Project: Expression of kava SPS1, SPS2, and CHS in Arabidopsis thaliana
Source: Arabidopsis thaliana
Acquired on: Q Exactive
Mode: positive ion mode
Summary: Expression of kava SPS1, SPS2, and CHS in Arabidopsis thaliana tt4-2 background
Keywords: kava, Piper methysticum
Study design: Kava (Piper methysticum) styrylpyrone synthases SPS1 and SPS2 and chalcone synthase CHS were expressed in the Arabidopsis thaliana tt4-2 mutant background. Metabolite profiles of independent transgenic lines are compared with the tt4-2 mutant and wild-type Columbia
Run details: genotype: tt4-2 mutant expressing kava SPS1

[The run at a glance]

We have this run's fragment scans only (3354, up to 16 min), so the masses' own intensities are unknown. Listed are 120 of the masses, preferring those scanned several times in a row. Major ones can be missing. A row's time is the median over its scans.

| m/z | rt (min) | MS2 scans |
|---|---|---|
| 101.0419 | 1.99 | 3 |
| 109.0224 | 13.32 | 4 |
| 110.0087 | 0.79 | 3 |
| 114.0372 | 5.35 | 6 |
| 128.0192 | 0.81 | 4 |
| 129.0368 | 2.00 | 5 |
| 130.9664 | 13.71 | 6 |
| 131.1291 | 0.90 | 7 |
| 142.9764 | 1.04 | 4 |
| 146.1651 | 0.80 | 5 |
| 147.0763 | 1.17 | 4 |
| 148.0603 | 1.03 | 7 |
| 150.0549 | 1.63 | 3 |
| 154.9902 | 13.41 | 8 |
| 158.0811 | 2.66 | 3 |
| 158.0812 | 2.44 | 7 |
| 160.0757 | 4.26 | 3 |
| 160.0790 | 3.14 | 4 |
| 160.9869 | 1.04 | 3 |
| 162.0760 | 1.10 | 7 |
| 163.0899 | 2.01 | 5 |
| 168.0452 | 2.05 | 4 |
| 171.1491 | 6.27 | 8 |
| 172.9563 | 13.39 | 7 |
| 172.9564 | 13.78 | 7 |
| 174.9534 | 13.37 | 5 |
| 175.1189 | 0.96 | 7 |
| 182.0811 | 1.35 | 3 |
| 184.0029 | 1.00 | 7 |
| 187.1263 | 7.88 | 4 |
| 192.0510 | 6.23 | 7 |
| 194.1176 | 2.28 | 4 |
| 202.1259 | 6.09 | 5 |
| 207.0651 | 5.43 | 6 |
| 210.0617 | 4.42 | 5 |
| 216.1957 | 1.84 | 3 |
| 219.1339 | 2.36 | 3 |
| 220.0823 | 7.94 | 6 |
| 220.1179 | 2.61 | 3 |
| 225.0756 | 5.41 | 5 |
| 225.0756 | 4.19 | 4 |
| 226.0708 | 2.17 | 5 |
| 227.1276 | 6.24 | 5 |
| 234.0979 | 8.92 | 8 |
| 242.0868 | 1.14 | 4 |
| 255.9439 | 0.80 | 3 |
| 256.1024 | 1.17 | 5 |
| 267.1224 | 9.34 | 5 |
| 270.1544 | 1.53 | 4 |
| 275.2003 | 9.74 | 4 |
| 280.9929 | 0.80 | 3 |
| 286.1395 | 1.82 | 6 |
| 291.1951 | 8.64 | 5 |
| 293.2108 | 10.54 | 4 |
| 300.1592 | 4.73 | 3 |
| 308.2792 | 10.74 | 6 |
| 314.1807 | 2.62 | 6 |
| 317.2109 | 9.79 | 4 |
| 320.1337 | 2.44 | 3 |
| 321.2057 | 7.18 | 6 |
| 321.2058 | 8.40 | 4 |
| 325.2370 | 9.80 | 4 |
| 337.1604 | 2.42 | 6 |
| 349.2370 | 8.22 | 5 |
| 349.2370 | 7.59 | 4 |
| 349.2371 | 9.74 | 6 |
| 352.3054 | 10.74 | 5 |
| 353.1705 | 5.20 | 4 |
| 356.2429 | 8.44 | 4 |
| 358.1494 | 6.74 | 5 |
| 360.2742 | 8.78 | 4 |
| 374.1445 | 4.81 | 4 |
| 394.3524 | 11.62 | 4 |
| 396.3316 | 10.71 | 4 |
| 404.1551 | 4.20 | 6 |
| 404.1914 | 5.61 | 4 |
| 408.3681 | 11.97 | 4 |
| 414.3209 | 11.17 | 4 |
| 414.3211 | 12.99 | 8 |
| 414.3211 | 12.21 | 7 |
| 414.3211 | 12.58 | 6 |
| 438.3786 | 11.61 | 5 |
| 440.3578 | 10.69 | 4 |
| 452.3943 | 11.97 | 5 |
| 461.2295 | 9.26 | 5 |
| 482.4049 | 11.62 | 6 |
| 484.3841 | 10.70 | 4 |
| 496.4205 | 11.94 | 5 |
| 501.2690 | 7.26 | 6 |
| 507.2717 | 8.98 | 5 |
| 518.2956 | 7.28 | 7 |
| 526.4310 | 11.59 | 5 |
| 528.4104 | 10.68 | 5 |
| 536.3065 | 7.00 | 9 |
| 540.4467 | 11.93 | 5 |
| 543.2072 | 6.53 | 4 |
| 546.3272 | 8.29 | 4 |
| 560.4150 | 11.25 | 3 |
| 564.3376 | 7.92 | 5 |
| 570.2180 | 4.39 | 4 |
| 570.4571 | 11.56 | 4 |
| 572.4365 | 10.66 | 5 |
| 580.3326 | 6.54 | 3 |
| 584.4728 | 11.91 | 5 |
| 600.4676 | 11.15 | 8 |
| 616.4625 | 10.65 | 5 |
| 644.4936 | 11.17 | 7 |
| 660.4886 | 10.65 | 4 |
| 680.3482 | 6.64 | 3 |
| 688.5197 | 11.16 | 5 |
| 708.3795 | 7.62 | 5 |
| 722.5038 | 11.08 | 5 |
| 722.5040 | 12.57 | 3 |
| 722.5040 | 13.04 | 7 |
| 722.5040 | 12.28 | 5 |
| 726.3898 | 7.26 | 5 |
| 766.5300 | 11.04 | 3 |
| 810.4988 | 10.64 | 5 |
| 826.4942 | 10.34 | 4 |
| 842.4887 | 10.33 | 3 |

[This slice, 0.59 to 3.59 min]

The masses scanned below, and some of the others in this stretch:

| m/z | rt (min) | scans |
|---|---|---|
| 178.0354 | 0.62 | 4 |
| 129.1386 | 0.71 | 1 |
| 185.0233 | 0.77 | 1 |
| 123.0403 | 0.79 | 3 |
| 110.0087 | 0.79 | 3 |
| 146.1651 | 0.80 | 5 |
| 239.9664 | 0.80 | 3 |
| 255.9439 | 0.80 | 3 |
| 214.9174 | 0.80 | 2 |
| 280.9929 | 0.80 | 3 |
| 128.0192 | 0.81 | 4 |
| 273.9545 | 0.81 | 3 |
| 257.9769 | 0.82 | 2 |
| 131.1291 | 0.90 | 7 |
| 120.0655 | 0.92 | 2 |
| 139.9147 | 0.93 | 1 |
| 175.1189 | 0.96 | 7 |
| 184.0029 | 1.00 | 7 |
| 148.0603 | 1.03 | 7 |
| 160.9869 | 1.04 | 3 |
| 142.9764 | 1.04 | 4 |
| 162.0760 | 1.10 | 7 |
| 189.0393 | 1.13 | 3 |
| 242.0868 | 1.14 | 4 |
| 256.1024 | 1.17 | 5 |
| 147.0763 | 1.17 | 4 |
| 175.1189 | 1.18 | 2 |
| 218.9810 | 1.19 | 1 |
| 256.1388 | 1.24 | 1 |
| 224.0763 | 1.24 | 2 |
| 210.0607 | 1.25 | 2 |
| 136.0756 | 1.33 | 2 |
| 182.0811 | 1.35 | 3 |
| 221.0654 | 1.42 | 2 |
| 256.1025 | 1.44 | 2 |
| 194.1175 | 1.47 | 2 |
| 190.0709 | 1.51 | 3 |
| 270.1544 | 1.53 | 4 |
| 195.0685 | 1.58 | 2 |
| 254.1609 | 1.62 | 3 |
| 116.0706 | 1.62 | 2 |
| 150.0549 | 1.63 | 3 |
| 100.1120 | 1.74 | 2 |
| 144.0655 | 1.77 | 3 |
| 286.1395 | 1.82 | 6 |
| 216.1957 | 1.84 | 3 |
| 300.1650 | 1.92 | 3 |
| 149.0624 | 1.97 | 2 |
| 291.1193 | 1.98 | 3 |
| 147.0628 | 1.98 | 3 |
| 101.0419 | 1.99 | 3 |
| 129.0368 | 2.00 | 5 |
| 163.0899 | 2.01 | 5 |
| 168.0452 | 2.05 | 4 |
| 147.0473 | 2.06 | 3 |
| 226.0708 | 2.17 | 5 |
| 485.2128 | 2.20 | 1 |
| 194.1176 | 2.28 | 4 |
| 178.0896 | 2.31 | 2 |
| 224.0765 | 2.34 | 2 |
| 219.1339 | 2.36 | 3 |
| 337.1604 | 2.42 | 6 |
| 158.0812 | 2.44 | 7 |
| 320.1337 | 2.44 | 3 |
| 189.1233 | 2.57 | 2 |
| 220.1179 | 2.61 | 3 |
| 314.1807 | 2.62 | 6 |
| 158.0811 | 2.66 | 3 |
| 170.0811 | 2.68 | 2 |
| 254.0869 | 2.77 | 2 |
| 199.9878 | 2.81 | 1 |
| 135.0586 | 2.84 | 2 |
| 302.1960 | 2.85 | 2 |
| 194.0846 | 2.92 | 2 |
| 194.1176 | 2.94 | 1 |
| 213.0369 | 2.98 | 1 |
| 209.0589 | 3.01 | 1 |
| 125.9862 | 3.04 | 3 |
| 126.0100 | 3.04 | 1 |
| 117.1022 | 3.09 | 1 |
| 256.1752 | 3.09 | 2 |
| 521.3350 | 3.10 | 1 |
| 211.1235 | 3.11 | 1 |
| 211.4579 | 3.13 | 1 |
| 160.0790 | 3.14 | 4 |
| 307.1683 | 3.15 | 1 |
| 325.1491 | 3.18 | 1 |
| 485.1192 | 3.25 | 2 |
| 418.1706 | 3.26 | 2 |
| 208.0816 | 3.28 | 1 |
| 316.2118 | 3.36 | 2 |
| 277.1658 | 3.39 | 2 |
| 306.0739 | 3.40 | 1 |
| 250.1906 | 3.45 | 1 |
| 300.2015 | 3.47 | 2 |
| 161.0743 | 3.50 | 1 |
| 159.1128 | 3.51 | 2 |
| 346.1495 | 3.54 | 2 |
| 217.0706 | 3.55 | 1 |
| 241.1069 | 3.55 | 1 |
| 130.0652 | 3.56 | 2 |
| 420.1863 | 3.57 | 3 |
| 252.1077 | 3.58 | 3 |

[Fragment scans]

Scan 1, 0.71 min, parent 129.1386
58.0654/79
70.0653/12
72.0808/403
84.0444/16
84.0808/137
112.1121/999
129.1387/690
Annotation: Ion formula C7H17N2+; adduct and structure open. Estimated probability 1.00. Likely class: Organonitrogen compounds. Possibly formed in the source.
Fragment ions: 58.0654: C3H8N+ loss of C4H9N; 72.0808: C4H10N+ loss of C3H7N; 84.0808: C5H10N+ loss of C2H7N; 112.1121: C7H14N+ loss of NH3; 129.1387: C7H17N2+ (precursor)

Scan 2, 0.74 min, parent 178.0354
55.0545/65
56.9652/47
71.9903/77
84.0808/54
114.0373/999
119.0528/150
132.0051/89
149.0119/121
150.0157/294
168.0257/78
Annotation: Tentatively sulforaphane, C[S+]([O-])CCCCN=C=S (C6H11NOS2, [M+H]+). This spectrum alone may not be enough to confirm it. Estimated probability 0.64.
Chance of each structure for C6H11NOS2 [M+H]+: sulforaphane, C[S+]([O-])CCCCN=C=S: 0.64; something else: 0.36
Fragment ions: 55.0545: C4H7+ loss of C2H5NOS2; 71.9903: C2H2NS+ loss of C4H10OS; 84.0808: C5H10N+ loss of CH2OS2; 114.0373: C5H8NS+ loss of CH4OS; 119.0528: C5H11OS+ loss of CHNS

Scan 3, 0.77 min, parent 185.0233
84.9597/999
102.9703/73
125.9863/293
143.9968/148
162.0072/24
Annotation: Reads as inorganic or metal-containing ion. Estimated probability 0.65.

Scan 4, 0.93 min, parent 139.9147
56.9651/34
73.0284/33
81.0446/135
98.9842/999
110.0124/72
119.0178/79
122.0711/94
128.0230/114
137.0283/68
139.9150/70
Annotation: Not annotated.

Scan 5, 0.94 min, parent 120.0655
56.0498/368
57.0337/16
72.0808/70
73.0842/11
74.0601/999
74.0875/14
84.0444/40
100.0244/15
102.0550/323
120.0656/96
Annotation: Likely formula C4H9NO3 ([M+H]+, ion C4H10NO3+). Estimated probability 1.00. Likely class: Carboxylic acids and derivatives.
Chance of each structure for C4H9NO3 [M+H]+: threonine, CC(O)C(N)C(=O)O: 0.16; something else: 0.84
Fragment ions: 56.0498: C3H6N+ loss of CH2O2 + H2O; 74.0601: C3H8NO+ loss of CH2O2; 84.0444: C4H6NO+ loss of 2 H2O; 102.0550: C4H8NO2+ loss of H2O; 120.0656: C4H10NO3+ (precursor)

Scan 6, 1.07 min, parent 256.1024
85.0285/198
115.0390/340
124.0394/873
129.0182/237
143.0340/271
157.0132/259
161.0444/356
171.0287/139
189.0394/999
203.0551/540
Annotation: Ion formula C8H18NO8+; adduct and structure open. Estimated probability 1.00.
Fragment ions: 85.0285: C4H5O2+; 115.0390: C5H7O3+; 129.0182: C5H5O4+; 143.0340: C6H7O4+; 157.0132: C6H5O5+; 161.0444: C6H9O5+; 171.0287: C7H7O5+; 189.0394: C7H9O6+; 203.0551: C8H11O6+ loss of 2 H2O + NH3

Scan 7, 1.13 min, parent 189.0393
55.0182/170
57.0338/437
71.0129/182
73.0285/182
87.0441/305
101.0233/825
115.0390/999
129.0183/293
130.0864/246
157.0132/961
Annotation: Precursor ion composition C7H9O6+; no structure assigned.
Fragment ions: 55.0182: C3H3O+ loss of C4H6O5; 57.0338: C3H5O+ loss of C4H4O5; 71.0129: C3H3O2+ loss of C4H6O4; 73.0285: C3H5O2+ loss of C4H4O4; 87.0441: C4H7O2+ loss of C3H2O4; 101.0233: C4H5O3+ loss of C3H4O3; 115.0390: C5H7O3+ loss of C2H2O3; 129.0183: C5H5O4+ loss of C2H4O2; 157.0132: C6H5O5+ loss of CH4O

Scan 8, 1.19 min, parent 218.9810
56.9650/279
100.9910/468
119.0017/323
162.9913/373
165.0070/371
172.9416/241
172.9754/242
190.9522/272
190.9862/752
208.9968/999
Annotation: Likely calcium adduct ion: CaC5H7O7+. Estimated probability 0.85.

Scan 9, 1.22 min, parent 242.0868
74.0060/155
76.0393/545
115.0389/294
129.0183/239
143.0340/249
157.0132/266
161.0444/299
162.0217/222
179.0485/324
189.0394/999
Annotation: Ion formula C7H16NO8+; adduct and structure open. Estimated probability 1.00.
Fragment ions: 115.0389: C5H7O3+; 129.0183: C5H5O4+; 143.0340: C6H7O4+; 157.0132: C6H5O5+; 161.0444: C6H9O5+; 189.0394: C7H9O6+ loss of 2 H2O + NH3

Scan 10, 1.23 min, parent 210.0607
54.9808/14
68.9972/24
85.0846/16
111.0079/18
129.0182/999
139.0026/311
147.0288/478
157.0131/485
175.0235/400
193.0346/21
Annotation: [M+NH4]+ of Citric acid (C6H8O7); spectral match. O=C(O)CC(O)(CC(=O)O)C(=O)O. Belongs to Organic acids and derivatives > Carboxylic acids and derivatives.
Fragment ions: 68.9972: C3HO2+; 111.0079: C5H3O3+; 129.0182: C5H5O4+; 147.0288: C5H7O5+ loss of CH5NO2; 157.0131: C6H5O5+ loss of 2 H2O + NH3; 175.0235: C6H7O6+ loss of H2O + NH3; 193.0346: C6H9O7+ loss of NH3

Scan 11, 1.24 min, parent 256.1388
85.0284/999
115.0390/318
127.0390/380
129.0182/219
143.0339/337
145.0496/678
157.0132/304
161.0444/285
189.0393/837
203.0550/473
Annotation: Ion formula C9H22NO7+; adduct and structure open. This ion alone may not settle the call. Estimated probability 0.98.
Fragment ions: 85.0284: C4H5O2+; 115.0390: C5H7O3+; 127.0390: C6H7O3+; 129.0182: C5H5O4+; 143.0339: C6H7O4+; 145.0496: C6H9O4+; 161.0444: C6H9O5+

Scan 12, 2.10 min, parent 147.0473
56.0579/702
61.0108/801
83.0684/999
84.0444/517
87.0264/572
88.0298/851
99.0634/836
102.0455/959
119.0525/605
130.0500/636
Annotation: Ion formula C6H11O2S+; adduct and structure open. This ion alone may not settle the call. Some main peaks are unassigned, so the spectrum may be mixed.

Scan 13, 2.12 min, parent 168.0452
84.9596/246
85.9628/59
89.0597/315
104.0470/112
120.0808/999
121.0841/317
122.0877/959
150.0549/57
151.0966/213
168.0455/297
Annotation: Ion formula C6H11NNaOS+; adduct and structure open. A better scan would help confirm this. Some main peaks are unassigned, so the spectrum may be mixed.

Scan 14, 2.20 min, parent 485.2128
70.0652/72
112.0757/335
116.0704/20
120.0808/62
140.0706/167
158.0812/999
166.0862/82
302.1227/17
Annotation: Candidate ion formulas, none certain: C22H33N2O10+ 0.81. If C22H33N2O10+: peaks explained: 166.0862 C9H12NO2+, 158.0812 C7H12NO3+, 140.0706 C7H10NO2+, 120.0808 C8H10N+, 112.0757 C6H10NO+, 70.0652 C4H8N+.

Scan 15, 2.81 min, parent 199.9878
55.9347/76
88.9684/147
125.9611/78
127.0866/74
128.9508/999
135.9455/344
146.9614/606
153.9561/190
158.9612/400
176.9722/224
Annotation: Reads as inorganic or metal-containing ion. Estimated probability 0.80.

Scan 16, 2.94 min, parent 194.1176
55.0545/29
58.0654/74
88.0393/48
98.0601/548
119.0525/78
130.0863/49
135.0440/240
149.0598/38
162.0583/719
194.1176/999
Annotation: Likely formula C11H15NO2 ([M+H]+, ion C11H16NO2+). Estimated probability 0.90.
Chance of each structure for C11H15NO2 [M+H]+: 1,3-Benzodioxolylbutanamine, CCC(N)Cc1ccc2c(c1)OCO2: 0.14; something else: 0.86
Fragment ions: 58.0654: C3H8N+ loss of C8H8O2; 88.0393: C3H6NO2+ loss of C8H10; 98.0601: C5H8NO+ loss of C6H8O; 130.0863: C6H12NO2+ loss of C5H4; 135.0440: C8H7O2+ loss of C3H9N; 149.0598: C9H9O2+ loss of C2H7N; 194.1176: C11H16NO2+ (precursor)

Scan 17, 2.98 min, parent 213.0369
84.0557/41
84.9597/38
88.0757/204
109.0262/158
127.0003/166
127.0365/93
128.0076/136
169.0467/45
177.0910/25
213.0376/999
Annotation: Likely formula C7H10O6 ([M+Na]+, ion C7H10NaO6+). Estimated probability 0.87. Likely class: Carboxylic acids and derivatives.
Chance of each structure for C7H10O6 [M+Na]+: 3-(2-carboxyacetyl)oxybutanoic acid, CC(CC(=O)O)OC(=O)CC(=O)O: 0.18; 4-(2-carboxyacetyl)oxybutanoic acid, O=C(O)CCCOC(=O)CC(=O)O: 0.04; 2-O-(1-methoxy-1-oxopropan-2-yl) 1-O-methyl oxalate, COC(=O)C(=O)OC(C)C(=O)OC: 0.04; something else: 0.74
Fragment ions: 109.0262: C4H6NaO2+ loss of C3H4O4; 127.0003: C3H4NaO4+ loss of C4H6O2; 127.0365: C4H8NaO3+ loss of C3H2O3; 169.0467: C6H10NaO4+ loss of CO2; 213.0376: C7H10NaO6+ (precursor)

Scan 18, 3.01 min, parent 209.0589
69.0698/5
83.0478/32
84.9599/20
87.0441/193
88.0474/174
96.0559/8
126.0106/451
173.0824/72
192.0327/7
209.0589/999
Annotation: Neutral losses: HCl to 173.0824. By mass alone: 173.0824 C9H9N4+, 87.0441 C4H7O2+.

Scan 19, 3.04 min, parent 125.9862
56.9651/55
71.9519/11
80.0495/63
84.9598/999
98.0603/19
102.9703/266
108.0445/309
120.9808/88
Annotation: Likely calcium adduct ion: CaC3H4NO2+. Estimated probability 0.65.

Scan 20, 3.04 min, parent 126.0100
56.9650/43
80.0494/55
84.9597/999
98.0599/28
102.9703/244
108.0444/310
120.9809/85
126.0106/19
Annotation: Reads as inorganic or metal-containing ion. Estimated probability 0.80.

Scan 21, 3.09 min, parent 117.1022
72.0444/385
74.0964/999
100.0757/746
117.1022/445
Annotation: [M+H]+ of C5H12N2O, probably 1,1-diethylurea, CCN(CC)C(N)=O. Estimated probability 0.75. Likely class: Organic carbonic acids and derivatives.
Chance of each structure for C5H12N2O [M+H]+: 1,1-diethylurea, CCN(CC)C(N)=O: 0.75; something else: 0.25
Fragment ions: 72.0444: C3H6NO+ loss of C2H7N; 74.0964: C4H12N+ loss of HNCO; 100.0757: C5H10NO+ loss of NH3; 117.1022: C5H13N2O+ (precursor)

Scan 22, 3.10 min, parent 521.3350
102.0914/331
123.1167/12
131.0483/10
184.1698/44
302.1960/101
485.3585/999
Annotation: Neutral losses: HCl to 485.3585. By mass alone: 102.0914 C5H12NO+.

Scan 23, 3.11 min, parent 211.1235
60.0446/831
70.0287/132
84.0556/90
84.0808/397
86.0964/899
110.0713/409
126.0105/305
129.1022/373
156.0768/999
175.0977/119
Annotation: By mass alone: 86.0964 C5H12N+, 60.0446 C2H6NO+. Often a marker: 86.0964 (leucine or isoleucine immonium); isomers are possible.

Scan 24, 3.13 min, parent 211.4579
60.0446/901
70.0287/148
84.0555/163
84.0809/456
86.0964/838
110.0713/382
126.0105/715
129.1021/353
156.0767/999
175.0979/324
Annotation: No confident match or formula.

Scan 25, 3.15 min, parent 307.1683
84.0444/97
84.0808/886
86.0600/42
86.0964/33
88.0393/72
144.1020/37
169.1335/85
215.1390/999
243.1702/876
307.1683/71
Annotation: Candidate ion formulas, none certain: C13H27N2O4S+ 0.88. If right, neutral C13H26N2O4S, [M+H]+. If C13H27N2O4S+: peaks explained: 243.1702 C12H23N2O3+, 215.1390 C10H19N2O3+, 169.1335 C9H17N2O+, 88.0393 C3H6NO2+, 86.0600 C4H8NO+, 84.0808 C5H10N+, 84.0444 C4H6NO+.

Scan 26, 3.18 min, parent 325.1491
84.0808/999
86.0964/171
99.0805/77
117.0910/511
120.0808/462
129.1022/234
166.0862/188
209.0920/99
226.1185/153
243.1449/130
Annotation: By mass alone: 129.1022 C6H13N2O+, 120.0808 C8H10N+, 117.0910 C6H13O2+, 99.0805 C6H11O+, 86.0964 C5H12N+, 84.0808 C5H10N+. Often a marker: 120.0808 (phenylalanine immonium), 86.0964 (leucine or isoleucine immonium), 84.0808 (lysine or pipecolate immonium); isomers are possible.

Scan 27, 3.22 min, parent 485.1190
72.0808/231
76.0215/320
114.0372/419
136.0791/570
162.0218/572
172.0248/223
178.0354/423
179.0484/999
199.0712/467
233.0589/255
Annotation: [M+H]+ of C16H28N4O7S3; a weak lead is Sulforaphane-glutathione, C[S+]([O-])CCCCN=C(S)SCC(NC(=O)CCC(N)C(=O)O)C(=O)NCC(=O)O or something close to it. Estimated probability 0.68. Likely class: Carboxylic acids and derivatives.
Fragment ions: 72.0808: C4H10N+; 76.0215: C2H6NS+; 114.0372: C5H8NS+; 136.0791: C5H14NOS+; 162.0218: C5H8NO3S+; 199.0712: C8H11N2O4+

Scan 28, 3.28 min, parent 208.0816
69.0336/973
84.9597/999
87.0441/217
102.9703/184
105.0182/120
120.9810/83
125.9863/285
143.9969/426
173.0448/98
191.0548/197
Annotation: Likely formula C7H10O6 ([M+NH4]+, ion C7H14NO6+). Some main peaks are unassigned, so the spectrum may be mixed.

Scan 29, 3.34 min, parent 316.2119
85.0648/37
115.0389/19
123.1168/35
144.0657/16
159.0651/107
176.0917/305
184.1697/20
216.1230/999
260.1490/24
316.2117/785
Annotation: Tentatively COC(=O)CCC(=O)OCCN1C(C)(C)CC(O)CC1(C)C (C16H29NO5, [M+H]+). Estimated probability 0.66.
Chance of each structure for C16H29NO5 [M+H]+: COC(=O)CCC(=O)OCCN1C(C)(C)CC(O)CC1(C)C: 0.66; C=C(CC(=O)OC)OOCCN1C(C)(C)CC(O)CC1(C)C: 0.06; COC(=O)CCC(=O)OCCN1C(C)(C)CCC(O)C1(C)C: 0.03; something else: 0.25
Fragment ions: 159.0651: C7H11O4+ loss of C9H19NO; 176.0917: C7H14NO4+ loss of C9H16O; 216.1230: C10H18NO4+ loss of C6H12O; 316.2117: C16H30NO5+ (precursor)

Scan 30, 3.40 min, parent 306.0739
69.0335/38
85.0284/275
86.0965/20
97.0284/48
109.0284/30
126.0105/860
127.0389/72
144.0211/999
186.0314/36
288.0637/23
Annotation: [M+H]+ of C12H16ClNO6; a weak lead is OCC1OC(OCc2ccc(Cl)nc2)C(O)C(O)C1O or something close to it. Estimated probability 0.51.
Chance of each structure for C12H16ClNO6 [M+H]+: OCC1OC(OCc2ccc(Cl)nc2)C(O)C(O)C1O: 0.39; something else: 0.61
Fragment ions: 85.0284: C4H5O2+; 97.0284: C5H5O2+; 126.0105: C6H5ClN+ loss of C6H12O6; 127.0389: C6H7O3+ loss of C6H10ClNO3; 144.0211: C6H7ClNO+ loss of C6H10O5

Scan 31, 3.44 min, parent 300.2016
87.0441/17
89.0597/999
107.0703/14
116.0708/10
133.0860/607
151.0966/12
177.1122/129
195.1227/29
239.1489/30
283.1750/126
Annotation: [M+NH4]+ of C12H26O7, probably Hexaethylene glycol, OCCOCCOCCOCCOCCOCCO. Estimated probability 0.79. Likely class: Organooxygen compounds.
Chance of each structure for C12H26O7 [M+NH4]+: Hexaethylene glycol, OCCOCCOCCOCCOCCOCCO: 0.79; something else: 0.21
Fragment ions: 89.0597: C4H9O2+ (piece *CCOCCO); 133.0860: C6H13O3+ (piece *CCOCCOCCO); 283.1750: C12H27O7+ loss of NH3

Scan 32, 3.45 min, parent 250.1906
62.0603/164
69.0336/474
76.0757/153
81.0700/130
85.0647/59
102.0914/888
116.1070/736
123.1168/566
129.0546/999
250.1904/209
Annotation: By mass alone: 123.1168 C9H15+, 116.1070 C6H14NO+, 102.0914 C5H12NO+, 85.0647 C5H9O+, 81.0700 C6H9+, 76.0757 C3H10NO+, 69.0336 C4H5O+, 62.0603 C2H8NO+.

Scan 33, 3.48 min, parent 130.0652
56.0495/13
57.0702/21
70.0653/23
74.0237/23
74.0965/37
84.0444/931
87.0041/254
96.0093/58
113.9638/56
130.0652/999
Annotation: Best ion formula, uncertain: C9H8N+. This spectrum alone may not be enough to confirm it.

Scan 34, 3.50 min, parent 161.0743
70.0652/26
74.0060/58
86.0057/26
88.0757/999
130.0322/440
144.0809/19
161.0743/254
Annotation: [M+H]+ of C6H12N2OS, probably N-methylmorpholine-4-carbothioamide, CNC(=S)N1CCOCC1. Estimated probability 0.72. Likely class: Oxazinanes.
Chance of each structure for C6H12N2OS [M+H]+: N-methylmorpholine-4-carbothioamide, CNC(=S)N1CCOCC1: 0.72; something else: 0.28
Fragment ions: 74.0060: C2H4NS+ loss of C4H9NO; 88.0757: C4H10NO+ (piece *N1CCOCC1); 130.0322: C5H8NOS+ loss of CH5N; 161.0743: C6H13N2OS+ (precursor)

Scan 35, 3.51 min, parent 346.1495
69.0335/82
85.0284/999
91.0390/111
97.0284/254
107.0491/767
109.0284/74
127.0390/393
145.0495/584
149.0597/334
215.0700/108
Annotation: [M+NH4]+ of C15H20O8; a weak lead is O=C(O)CCc1ccc(OC2OC(CO)C(O)C(O)C2O)cc1 or something close to it. Estimated probability 0.58. Likely class: Organooxygen compounds.
Fragment ions: 69.0335: C4H5O+; 85.0284: C4H5O2+; 91.0390: C3H7O3+; 97.0284: C5H5O2+; 107.0491: C7H7O+; 109.0284: C6H5O2+; 127.0390: C6H7O3+; 145.0495: C6H9O4+; 149.0597: C9H9O2+ loss of C6H15NO6; 215.0700: C13H11O3+

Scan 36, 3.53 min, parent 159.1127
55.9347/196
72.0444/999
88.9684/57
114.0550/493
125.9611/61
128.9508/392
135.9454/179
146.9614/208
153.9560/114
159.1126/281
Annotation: Tentatively N,N-dimethylmorpholine-4-carboxamide, CN(C)C(=O)N1CCOCC1 (C7H14N2O2, [M+H]+). A better scan would help confirm this. Estimated probability 0.61.
Chance of each structure for C7H14N2O2 [M+H]+: N,N-dimethylmorpholine-4-carboxamide, CN(C)C(=O)N1CCOCC1: 0.61; something else: 0.39
Fragment ions: 72.0444: C3H6NO+ loss of C4H9NO; 114.0550: C5H8NO2+ loss of C2H7N; 159.1126: C7H15N2O2+ (precursor)

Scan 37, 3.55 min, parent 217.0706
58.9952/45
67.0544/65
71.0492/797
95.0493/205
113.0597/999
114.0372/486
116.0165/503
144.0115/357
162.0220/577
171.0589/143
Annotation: By mass alone: 113.0597 C6H9O2+, 95.0493 C6H7O+, 71.0492 C4H7O+, 67.0544 C5H7+.

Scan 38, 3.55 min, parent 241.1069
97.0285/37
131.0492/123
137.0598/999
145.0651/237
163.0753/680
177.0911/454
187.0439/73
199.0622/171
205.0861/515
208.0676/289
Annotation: [M+H]+ of C12H16O5; a weak lead is 4-hydroxy-5-(4-hydroxy-3-methoxyphenyl)pentanoic acid, COc1cc(CC(O)CCC(=O)O)ccc1O or something close to it. Estimated probability 0.50.
Chance of each structure for C12H16O5 [M+H]+: 4-hydroxy-5-(4-hydroxy-3-methoxyphenyl)pentanoic acid, COc1cc(CC(O)CCC(=O)O)ccc1O: 0.39; 3-hydroxy-5-(4-hydroxy-3-methoxyphenyl)pentanoic acid, COc1cc(CCC(O)CC(=O)O)ccc1O: 0.07; something else: 0.54
Fragment ions: 131.0492: C9H7O+; 137.0598: C8H9O2+ loss of C4H8O3; 145.0651: C10H9O+; 163.0753: C10H11O2+ loss of C2H6O3; 177.0911: C11H13O2+ loss of CH2O2 + H2O; 205.0861: C12H13O3+ loss of 2 H2O

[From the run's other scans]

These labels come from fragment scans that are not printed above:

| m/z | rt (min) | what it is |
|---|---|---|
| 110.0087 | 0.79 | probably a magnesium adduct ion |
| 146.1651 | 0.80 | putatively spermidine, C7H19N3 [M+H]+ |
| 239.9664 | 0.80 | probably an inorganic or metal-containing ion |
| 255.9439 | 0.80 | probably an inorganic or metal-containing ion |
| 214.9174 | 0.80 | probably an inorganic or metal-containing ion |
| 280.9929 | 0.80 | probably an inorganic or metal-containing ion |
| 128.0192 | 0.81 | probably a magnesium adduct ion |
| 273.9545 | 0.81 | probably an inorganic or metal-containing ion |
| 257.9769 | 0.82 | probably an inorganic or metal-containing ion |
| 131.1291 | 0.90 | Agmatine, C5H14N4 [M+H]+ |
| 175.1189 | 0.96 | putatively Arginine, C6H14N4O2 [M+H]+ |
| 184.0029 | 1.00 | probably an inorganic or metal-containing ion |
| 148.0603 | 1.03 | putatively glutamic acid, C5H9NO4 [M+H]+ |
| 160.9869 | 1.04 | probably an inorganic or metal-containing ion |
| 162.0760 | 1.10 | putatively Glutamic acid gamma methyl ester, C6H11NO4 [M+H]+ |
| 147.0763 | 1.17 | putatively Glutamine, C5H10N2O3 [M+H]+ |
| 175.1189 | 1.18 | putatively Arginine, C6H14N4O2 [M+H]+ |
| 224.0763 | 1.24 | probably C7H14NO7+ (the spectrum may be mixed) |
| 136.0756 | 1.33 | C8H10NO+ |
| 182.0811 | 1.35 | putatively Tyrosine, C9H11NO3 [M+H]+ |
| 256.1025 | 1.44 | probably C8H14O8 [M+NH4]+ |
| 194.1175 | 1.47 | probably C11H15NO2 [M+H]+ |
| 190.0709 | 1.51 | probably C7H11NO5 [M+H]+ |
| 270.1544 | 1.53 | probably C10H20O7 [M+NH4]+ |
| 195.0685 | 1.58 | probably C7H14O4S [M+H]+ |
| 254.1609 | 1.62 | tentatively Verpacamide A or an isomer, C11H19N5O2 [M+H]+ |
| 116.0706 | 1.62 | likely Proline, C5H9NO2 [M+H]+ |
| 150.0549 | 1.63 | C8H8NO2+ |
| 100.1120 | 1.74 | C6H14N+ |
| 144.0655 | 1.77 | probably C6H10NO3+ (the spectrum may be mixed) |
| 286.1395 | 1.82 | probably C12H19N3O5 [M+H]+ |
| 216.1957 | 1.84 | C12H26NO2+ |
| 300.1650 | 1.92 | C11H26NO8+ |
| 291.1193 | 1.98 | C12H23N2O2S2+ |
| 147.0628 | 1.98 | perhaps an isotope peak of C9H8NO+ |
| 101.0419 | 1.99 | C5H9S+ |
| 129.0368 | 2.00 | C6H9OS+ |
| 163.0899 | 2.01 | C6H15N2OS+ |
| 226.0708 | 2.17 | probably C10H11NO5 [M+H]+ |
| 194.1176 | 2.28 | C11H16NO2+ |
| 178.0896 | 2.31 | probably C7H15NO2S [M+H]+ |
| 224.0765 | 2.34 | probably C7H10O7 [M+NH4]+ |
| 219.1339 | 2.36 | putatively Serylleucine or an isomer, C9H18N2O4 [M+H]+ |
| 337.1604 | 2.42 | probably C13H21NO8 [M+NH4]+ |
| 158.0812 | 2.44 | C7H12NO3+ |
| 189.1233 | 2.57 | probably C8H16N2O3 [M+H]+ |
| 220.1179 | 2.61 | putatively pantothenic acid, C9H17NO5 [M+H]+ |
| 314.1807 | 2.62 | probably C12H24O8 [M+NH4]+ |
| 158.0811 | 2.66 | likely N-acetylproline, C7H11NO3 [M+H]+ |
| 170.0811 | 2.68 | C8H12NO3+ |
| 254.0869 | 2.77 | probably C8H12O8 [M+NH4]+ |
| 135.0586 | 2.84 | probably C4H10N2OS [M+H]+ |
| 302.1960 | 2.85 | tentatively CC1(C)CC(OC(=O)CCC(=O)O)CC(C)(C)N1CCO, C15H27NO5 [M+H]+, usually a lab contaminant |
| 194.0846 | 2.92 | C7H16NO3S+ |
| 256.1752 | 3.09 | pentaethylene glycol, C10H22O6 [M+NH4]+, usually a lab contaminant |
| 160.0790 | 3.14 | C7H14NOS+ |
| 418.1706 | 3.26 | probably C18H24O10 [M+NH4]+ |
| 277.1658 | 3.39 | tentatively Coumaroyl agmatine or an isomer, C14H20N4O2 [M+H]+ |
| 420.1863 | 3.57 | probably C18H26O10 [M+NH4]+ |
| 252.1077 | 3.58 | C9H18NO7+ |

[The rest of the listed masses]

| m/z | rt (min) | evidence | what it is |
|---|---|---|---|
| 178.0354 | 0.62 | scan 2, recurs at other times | tentatively sulforaphane, C6H11NOS2 [M+H]+ (perhaps background, or a peak's tail) |
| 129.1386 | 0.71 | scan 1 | C7H17N2+ |
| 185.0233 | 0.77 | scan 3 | probably an inorganic or metal-containing ion |
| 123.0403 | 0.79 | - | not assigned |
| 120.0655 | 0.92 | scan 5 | probably C4H9NO3 [M+H]+ |
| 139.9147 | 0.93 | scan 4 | not assigned |
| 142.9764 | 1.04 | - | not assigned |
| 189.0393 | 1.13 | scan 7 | C7H9O6+ |
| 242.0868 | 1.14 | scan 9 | C7H16NO8+ |
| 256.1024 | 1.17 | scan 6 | C8H18NO8+ |
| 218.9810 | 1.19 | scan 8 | probably a calcium adduct ion |
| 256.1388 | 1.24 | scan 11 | probably C9H22NO7+ |
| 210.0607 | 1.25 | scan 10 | putatively Citric acid, C6H8O7 [M+NH4]+ |
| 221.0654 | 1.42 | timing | probably [M+H-H2O]+ of the molecule that gives 256.1025 (C8H14O8) |
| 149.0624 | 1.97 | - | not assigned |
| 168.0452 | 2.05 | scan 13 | probably C6H11NNaOS+ (the spectrum may be mixed) |
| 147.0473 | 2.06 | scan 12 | probably C6H11O2S+ (the spectrum may be mixed) |
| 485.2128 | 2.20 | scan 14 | not assigned |
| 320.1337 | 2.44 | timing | probably [M+H]+ of the molecule that gives 337.1604 (C13H21NO8) |
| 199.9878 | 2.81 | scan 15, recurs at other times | probably an inorganic or metal-containing ion (perhaps background, or a peak's tail) |
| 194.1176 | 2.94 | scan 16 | probably C11H15NO2 [M+H]+ |
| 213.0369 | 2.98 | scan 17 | probably C7H10O6 [M+Na]+ |
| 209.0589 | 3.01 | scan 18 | not assigned |
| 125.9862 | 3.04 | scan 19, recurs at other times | probably a calcium adduct ion (perhaps background, or a peak's tail) |
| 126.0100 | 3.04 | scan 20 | probably an inorganic or metal-containing ion |
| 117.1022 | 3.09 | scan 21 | likely 1,1-diethylurea, C5H12N2O [M+H]+, usually a lab contaminant |
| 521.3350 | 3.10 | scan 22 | not assigned |
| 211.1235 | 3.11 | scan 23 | not assigned |
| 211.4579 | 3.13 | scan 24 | not assigned |
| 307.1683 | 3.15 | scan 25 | not assigned |
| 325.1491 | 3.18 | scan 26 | not assigned |
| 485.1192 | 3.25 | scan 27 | tentatively Sulforaphane-glutathione or an isomer, C16H28N4O7S3 [M+H]+ |
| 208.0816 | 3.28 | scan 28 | probably C7H10O6 [M+NH4]+ (the spectrum may be mixed) |
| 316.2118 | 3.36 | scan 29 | tentatively COC(=O)CCC(=O)OCCN1C(C)(C)CC(O)CC1(C)C, C16H29NO5 [M+H]+, usually a lab contaminant |
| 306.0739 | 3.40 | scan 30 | tentatively OCC1OC(OCc2ccc(Cl)nc2)C(O)C(O)C1O or an isomer, C12H16ClNO6 [M+H]+ |
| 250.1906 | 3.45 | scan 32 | not assigned |
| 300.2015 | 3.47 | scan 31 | likely Hexaethylene glycol, C12H26O7 [M+NH4]+, usually a lab contaminant |
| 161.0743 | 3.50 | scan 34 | likely N-methylmorpholine-4-carbothioamide, C6H12N2OS [M+H]+ |
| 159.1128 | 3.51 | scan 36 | tentatively N,N-dimethylmorpholine-4-carboxamide, C7H14N2O2 [M+H]+ |
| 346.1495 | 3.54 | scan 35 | tentatively O=C(O)CCc1ccc(OC2OC(CO)C(O)C(O)C2O)cc1 or an isomer, C15H20O8 [M+NH4]+ |
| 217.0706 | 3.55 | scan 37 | not assigned |
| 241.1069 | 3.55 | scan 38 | tentatively 4-hydroxy-5-(4-hydroxy-3-methoxyphenyl)pentanoic acid or an isomer, C12H16O5 [M+H]+ |
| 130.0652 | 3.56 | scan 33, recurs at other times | tentatively C9H8N+ (perhaps background, or a peak's tail) |

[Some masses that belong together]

- At 1.44 min, 2 masses probably come from one molecule, C8H14O8: 256.1025 [M+NH4]+ and 221.0654 [M+H-H2O]+.
- At 2.42 min, 2 masses probably come from one molecule, C13H21NO8: 337.1604 [M+NH4]+ and 320.1337 [M+H]+.